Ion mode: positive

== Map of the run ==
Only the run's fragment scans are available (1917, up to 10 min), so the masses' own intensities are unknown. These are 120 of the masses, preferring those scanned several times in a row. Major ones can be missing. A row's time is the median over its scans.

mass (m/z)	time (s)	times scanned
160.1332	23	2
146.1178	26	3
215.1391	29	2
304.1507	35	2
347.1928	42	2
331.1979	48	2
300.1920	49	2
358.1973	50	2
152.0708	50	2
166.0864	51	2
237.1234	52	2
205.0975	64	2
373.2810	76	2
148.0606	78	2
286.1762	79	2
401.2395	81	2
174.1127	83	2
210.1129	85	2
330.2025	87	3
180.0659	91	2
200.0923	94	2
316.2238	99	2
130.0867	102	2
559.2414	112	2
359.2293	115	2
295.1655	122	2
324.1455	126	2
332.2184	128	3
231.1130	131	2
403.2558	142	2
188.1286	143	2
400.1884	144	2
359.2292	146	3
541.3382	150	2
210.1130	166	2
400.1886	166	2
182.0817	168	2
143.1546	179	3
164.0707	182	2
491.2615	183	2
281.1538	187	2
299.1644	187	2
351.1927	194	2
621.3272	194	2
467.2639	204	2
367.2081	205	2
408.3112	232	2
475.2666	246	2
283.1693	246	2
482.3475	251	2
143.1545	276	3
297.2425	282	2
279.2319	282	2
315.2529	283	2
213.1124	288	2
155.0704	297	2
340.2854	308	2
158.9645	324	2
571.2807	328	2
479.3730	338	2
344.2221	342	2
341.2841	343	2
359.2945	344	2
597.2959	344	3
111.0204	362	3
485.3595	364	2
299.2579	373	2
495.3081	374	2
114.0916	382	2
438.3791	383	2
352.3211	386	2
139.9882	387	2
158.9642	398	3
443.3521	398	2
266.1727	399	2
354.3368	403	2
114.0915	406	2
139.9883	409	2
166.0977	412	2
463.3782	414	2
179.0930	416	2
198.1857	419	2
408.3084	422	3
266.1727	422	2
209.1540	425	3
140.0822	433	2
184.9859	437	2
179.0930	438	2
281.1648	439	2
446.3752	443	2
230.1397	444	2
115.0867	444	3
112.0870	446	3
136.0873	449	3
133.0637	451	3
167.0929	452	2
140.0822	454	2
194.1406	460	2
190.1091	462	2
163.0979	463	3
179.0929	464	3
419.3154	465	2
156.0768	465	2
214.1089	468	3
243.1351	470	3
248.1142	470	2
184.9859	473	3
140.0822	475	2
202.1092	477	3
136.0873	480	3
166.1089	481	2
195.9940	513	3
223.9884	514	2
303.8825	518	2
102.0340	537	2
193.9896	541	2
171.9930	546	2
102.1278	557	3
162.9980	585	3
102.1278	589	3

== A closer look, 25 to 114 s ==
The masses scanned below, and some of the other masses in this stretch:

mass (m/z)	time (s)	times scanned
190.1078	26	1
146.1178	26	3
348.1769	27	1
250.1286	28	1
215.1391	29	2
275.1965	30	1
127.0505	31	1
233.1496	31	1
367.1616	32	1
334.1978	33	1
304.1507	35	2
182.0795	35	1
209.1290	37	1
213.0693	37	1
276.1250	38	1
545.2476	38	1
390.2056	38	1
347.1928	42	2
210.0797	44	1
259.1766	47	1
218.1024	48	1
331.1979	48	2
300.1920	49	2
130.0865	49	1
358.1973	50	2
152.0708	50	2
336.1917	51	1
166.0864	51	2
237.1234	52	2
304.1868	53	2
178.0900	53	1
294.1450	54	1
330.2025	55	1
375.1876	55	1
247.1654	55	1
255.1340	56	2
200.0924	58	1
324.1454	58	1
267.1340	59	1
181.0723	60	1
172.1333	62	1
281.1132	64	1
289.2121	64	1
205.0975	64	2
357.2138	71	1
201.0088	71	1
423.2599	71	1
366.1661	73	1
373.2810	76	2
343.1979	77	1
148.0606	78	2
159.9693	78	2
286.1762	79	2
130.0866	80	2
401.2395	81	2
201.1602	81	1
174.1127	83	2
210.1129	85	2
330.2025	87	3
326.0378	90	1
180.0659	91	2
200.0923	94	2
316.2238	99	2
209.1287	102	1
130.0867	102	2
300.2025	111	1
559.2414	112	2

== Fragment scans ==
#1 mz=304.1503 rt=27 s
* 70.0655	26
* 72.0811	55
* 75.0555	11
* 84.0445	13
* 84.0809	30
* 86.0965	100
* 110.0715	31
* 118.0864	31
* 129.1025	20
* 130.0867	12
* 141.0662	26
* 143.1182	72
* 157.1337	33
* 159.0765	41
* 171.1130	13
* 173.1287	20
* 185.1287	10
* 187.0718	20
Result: C12H22N3O6+; most likely C12H21N3O6 as [M+H]+. No structure assigned.
Candidates for C12H21N3O6 [M+H]+, with the chance of each: Gly-Ile-Asp, CCC(C)C(NC(=O)CN)C(=O)NC(CC(=O)O)C(=O)O, p=9% | Gly-Leu-Asp, CC(C)CC(NC(=O)CN)C(=O)NC(CC(=O)O)C(=O)O, p=4% | not listed, p=87%

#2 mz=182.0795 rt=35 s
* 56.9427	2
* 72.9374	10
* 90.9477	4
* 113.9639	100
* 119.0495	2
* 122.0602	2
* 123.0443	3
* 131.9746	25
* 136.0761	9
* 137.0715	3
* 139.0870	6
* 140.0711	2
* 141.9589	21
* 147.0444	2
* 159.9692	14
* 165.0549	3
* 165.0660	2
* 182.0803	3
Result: No formula scored well. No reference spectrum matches.

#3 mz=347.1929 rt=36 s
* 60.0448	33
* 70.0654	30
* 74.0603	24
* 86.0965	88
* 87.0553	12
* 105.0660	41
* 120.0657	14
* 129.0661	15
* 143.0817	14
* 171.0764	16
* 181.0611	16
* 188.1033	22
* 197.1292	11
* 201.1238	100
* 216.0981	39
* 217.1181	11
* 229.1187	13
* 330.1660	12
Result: C14H27N4O6+; most likely C14H26N4O6 as [M+H]+. No structure assigned.

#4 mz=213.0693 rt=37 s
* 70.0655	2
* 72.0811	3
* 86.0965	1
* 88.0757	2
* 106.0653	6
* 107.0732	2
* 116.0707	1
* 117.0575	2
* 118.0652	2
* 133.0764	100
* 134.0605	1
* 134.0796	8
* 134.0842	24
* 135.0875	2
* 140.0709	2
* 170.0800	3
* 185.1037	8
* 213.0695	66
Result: The ion is C9H13N2O2S+.

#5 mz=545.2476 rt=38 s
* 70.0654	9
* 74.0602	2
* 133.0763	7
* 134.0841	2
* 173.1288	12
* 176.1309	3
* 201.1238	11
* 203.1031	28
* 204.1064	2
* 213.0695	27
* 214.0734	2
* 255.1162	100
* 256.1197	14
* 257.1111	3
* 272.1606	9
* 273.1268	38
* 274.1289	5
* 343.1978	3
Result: Fragments with one fitting formula: 173.1288 C8H17N2O2+, 133.0763 C8H9N2+, 70.0654 C4H8N+. No formula scored well. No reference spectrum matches.

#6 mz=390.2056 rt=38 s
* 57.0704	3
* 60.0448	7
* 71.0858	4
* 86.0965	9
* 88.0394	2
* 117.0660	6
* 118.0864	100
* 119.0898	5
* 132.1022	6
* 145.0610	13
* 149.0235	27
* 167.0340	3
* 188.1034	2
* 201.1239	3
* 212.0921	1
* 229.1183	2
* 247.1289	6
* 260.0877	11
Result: Fragments with one fitting formula: 145.0610 C5H9N2O3+, 132.1022 C6H14NO2+, 118.0864 C5H12NO2+, 86.0965 C5H12N+, 60.0448 C2H6NO+. Ranked ion formulas (unconfirmed): C17H32N3O5S+, score 0.34. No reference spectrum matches.

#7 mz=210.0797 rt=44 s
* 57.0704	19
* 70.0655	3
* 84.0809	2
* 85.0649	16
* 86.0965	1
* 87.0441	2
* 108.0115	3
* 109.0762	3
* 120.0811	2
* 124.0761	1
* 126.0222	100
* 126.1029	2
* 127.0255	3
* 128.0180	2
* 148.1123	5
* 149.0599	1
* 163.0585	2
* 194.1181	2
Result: C7H16NO4S+; most likely C7H15NO4S as [M+H]+. No structure assigned. Class: Fatty Acyls.

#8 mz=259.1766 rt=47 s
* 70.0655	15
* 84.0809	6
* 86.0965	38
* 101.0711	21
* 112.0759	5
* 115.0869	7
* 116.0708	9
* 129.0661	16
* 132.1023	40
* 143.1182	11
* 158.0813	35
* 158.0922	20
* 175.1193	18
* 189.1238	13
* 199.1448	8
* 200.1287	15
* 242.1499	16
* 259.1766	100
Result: C11H23N4O3+; most likely C11H22N4O3 as [M+H]+. No structure assigned.

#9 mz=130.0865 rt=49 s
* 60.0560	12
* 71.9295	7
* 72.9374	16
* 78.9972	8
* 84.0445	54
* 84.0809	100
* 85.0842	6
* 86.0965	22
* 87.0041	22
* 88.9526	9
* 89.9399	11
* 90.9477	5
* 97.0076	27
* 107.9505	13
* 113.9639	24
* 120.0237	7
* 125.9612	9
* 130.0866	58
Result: The ion is C6H12NO2+.

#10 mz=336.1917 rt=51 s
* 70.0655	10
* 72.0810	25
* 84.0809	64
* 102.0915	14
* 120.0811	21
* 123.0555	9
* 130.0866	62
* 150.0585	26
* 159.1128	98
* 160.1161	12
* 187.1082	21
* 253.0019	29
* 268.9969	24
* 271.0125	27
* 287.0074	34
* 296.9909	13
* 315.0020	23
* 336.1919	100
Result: The ion is C17H26N3O4+.

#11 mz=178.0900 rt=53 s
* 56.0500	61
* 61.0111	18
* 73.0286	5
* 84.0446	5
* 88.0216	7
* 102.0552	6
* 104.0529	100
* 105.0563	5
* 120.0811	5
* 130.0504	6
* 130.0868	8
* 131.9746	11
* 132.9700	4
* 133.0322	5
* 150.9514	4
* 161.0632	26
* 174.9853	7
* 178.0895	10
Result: C7H15NO2S, [M+H]+: Methionine ethyl ester or an isomer (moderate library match). CCOC(=O)C(N)CCSC

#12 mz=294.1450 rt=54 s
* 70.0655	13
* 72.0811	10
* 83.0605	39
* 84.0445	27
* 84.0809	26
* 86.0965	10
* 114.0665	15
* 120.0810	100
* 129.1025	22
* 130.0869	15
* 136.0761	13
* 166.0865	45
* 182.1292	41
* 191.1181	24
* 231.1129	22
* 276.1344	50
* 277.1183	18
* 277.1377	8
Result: The ion is C14H20N3O4+. Class: Carboxylic acids and derivatives.

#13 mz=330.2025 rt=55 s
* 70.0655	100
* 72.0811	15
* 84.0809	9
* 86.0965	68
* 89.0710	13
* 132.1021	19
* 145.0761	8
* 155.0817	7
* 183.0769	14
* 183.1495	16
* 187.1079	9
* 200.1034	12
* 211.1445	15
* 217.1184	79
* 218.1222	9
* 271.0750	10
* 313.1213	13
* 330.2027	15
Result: C15H28N3O5+; most likely C15H27N3O5 as [M+H]+. No structure assigned.
Candidates for C15H27N3O5 [M+H]+, with the chance of each: Ile-Pro-Thr, CCC(C)C(N)C(=O)N1CCCC1C(=O)NC(C(=O)O)C(C)O, p=9% | Leu-Pro-Thr, CC(C)CC(N)C(=O)N1CCCC1C(=O)NC(C(=O)O)C(C)O, p=6% | not listed, p=85%

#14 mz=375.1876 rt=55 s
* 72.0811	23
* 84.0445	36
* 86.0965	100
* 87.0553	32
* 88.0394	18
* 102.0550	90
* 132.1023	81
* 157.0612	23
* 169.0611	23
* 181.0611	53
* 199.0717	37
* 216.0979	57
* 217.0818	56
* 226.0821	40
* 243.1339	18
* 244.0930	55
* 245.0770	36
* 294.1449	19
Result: C15H27N4O7+; most likely C15H26N4O7 as [M+H]+. No structure assigned.
Candidates for C15H26N4O7 [M+H]+, with the chance of each: Asn-Glu-Ile, CCC(C)C(NC(=O)C(CCC(=O)O)NC(=O)C(N)CC(N)=O)C(=O)O, p=9% | Asn-Glu-Leu, CC(C)CC(NC(=O)C(CCC(=O)O)NC(=O)C(N)CC(N)=O)C(=O)O, p=6% | not listed, p=85%

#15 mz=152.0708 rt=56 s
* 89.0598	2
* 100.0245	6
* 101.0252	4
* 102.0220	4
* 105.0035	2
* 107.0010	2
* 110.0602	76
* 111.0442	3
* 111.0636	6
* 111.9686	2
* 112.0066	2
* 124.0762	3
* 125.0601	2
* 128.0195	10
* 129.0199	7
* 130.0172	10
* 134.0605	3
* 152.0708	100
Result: Acetaminophen, CC(=O)Nc1ccc(O)cc1; C8H9NO2, [M+H]+. No standard was run. Class: Phenols.
Candidates for C8H9NO2 [M+H]+, with the chance of each: Acetaminophen, CC(=O)Nc1ccc(O)cc1, p=93% | not listed, p=7%

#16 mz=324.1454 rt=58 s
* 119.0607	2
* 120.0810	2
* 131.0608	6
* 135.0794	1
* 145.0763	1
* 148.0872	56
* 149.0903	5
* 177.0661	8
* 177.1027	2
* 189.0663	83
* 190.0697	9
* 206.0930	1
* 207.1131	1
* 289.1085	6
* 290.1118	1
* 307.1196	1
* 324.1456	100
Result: [M+H]+ of C17H17N5O2; a weak lead is Cn1c(CNc2ccc(C(=N)N)cc2)nc2cc(C(=O)O)ccc21 or something close to it. Class: Benzimidazoles.
Candidates for C17H17N5O2 [M+H]+, with the chance of each: Cn1c(CNc2ccc(C(=N)N)cc2)nc2cc(C(=O)O)ccc21, p=33% | not listed, p=67%

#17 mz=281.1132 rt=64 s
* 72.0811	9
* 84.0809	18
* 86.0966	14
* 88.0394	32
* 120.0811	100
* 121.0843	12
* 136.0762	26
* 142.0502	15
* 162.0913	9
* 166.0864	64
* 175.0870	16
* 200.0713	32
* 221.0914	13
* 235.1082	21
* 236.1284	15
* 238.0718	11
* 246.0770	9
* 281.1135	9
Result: [M+H]+ of C13H16N2O5: Asp-Phe, NC(CC(=O)O)C(=O)NC(Cc1ccccc1)C(=O)O, or an isomer much like it.

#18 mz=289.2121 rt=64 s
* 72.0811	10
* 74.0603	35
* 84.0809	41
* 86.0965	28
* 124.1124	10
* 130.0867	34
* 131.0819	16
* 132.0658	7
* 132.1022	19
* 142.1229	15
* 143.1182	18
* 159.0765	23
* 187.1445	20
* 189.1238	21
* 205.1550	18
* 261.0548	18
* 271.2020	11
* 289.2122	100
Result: C14H29N2O4+; most likely C14H28N2O4 as [M+H]+. No structure assigned. Class: Carboxylic acids and derivatives.

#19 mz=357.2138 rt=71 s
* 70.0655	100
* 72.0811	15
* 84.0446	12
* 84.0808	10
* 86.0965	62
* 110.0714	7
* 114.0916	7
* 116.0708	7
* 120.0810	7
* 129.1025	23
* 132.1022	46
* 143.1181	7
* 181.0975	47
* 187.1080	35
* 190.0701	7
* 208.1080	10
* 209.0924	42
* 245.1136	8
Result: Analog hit: PyroGlu-Pro-Lys | NCCCCC(NC(=O)C1CCCN1C(=O)C1CCC(=O)N1)C(=O)O | [M+H]+ | delta +2.0157 | +H2. 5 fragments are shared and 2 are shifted. Ion C16H29N4O5+, neutral C16H28N4O5. The link is tentative.

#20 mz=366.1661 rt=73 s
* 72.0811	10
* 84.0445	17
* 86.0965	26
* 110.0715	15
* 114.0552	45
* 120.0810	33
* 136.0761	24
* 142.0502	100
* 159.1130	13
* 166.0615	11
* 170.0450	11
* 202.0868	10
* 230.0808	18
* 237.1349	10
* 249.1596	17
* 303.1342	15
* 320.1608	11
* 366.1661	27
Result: C17H24N3O6+; most likely C17H23N3O6 as [M+H]+. No structure assigned.

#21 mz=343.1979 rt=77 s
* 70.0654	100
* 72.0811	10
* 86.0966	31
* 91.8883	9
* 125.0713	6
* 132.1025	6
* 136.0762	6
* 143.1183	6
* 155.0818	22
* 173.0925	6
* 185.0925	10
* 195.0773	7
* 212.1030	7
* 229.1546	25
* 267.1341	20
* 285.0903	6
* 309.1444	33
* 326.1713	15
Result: C15H27N4O5+; most likely C15H26N4O5 as [M+H]+. No structure assigned.
Candidates for C15H26N4O5 [M+H]+, with the chance of each: Asn-Ile-Pro, CCC(C)C(NC(=O)C(N)CC(N)=O)C(=O)N1CCCC1C(=O)O, p=12% | Asn-Leu-Pro, CC(C)CC(NC(=O)C(N)CC(N)=O)C(=O)N1CCCC1C(=O)O, p=5% | not listed, p=83%

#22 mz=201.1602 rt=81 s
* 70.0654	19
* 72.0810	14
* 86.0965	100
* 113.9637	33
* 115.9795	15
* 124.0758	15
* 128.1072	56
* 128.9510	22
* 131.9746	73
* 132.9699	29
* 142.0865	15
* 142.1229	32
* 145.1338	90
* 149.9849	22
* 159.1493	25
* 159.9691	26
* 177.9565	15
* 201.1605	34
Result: C10H21N2O2+; most likely C10H20N2O2 as [M+H]+. No structure assigned. Class: Carboxylic acids and derivatives.
Candidates for C10H20N2O2 [M+H]+, with the chance of each: CCC(=O)NCCCCCNC(C)=O (in silico), p=15% | not listed, p=85%

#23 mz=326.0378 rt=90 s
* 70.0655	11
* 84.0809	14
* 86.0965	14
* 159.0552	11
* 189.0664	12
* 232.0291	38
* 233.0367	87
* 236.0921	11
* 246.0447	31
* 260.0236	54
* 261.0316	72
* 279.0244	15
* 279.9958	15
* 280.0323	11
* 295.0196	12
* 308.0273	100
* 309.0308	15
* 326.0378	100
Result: Neutral losses: H2O to 308.0273, CH2O2 to 280.0323, C2H6O to 279.9958. [M+H]+ of C11H11N5O3S2, probably Urothion, CSc1c(C(O)CO)sc2nc3nc(N)[nH]c(=O)c3nc12. Class: Pteridines and derivatives.
Candidates for C11H11N5O3S2 [M+H]+, with the chance of each: Urothion, CSc1c(C(O)CO)sc2nc3nc(N)[nH]c(=O)c3nc12, p=76% | not listed, p=24%

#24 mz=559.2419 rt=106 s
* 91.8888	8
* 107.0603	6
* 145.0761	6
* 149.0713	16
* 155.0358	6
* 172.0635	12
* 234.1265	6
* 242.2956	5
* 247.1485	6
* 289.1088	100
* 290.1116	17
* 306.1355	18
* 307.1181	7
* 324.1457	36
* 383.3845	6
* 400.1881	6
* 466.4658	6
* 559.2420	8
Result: Fragments with one fitting formula: 145.0761 C9H9N2+, 107.0603 C6H7N2+. No formula scored well. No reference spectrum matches.

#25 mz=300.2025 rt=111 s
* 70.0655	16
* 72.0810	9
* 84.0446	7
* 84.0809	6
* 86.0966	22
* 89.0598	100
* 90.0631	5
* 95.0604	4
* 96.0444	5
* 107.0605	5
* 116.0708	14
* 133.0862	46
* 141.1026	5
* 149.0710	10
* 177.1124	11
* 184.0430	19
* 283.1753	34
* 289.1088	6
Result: The ion is C12H30NO7+. Class: Organooxygen compounds.

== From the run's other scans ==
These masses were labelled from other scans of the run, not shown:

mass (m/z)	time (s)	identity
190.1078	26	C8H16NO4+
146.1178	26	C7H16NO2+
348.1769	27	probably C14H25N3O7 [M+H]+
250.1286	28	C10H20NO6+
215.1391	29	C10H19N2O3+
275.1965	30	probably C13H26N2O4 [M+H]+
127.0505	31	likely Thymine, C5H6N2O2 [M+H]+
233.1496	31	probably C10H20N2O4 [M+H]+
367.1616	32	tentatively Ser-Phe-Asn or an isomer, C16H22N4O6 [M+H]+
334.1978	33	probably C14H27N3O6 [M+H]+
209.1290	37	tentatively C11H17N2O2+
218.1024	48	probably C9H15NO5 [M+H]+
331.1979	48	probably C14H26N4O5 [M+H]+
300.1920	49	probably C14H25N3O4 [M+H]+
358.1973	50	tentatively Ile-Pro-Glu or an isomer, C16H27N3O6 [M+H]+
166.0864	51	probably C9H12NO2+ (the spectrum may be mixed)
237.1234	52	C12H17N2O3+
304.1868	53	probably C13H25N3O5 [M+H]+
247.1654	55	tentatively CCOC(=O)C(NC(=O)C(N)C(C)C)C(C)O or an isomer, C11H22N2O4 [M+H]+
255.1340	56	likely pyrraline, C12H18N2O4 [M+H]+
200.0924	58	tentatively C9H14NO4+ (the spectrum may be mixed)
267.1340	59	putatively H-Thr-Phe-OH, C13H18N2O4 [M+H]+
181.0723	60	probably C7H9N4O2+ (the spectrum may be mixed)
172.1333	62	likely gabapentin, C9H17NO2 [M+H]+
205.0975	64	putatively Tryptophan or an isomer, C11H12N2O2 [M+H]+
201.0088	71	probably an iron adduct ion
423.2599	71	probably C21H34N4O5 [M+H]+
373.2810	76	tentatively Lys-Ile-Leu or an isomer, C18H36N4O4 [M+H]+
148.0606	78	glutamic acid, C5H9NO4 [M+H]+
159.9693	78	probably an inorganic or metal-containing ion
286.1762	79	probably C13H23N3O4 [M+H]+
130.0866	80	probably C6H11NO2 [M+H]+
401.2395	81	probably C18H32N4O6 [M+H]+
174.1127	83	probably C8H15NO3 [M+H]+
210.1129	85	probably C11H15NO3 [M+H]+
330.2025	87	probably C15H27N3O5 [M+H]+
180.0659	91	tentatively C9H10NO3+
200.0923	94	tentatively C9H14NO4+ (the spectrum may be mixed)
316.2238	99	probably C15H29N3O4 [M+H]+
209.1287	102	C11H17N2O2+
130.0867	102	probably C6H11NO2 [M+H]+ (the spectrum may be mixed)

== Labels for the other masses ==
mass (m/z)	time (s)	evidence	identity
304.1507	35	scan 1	probably C12H21N3O6 [M+H]+
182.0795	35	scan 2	unassigned
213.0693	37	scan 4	C9H13N2O2S+
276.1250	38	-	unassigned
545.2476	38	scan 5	unassigned
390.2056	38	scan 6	unassigned
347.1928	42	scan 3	probably C14H26N4O6 [M+H]+
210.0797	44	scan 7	probably C7H15NO4S [M+H]+
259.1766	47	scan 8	probably C11H22N4O3 [M+H]+
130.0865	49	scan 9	C6H12NO2+
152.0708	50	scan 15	Acetaminophen, C8H9NO2 [M+H]+
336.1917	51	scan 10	C17H26N3O4+
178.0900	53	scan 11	tentatively Methionine ethyl ester or an isomer, C7H15NO2S [M+H]+
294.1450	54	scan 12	C14H20N3O4+
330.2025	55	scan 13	probably C15H27N3O5 [M+H]+
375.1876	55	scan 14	probably C15H26N4O7 [M+H]+
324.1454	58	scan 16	tentatively Cn1c(CNc2ccc(C(=N)N)cc2)nc2cc(C(=O)O)ccc21 or an isomer, C17H17N5O2 [M+H]+
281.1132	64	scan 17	Asp-Phe or an isomer, C13H16N2O5 [M+H]+
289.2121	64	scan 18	probably C14H28N2O4 [M+H]+
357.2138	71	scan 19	probably C16H28N4O5 [M+H]+
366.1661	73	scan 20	probably C17H23N3O6 [M+H]+
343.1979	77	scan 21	probably C15H26N4O5 [M+H]+
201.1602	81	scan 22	probably C10H20N2O2 [M+H]+
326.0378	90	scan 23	likely Urothion, C11H11N5O3S2 [M+H]+
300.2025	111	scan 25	C12H30NO7+
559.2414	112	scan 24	unassigned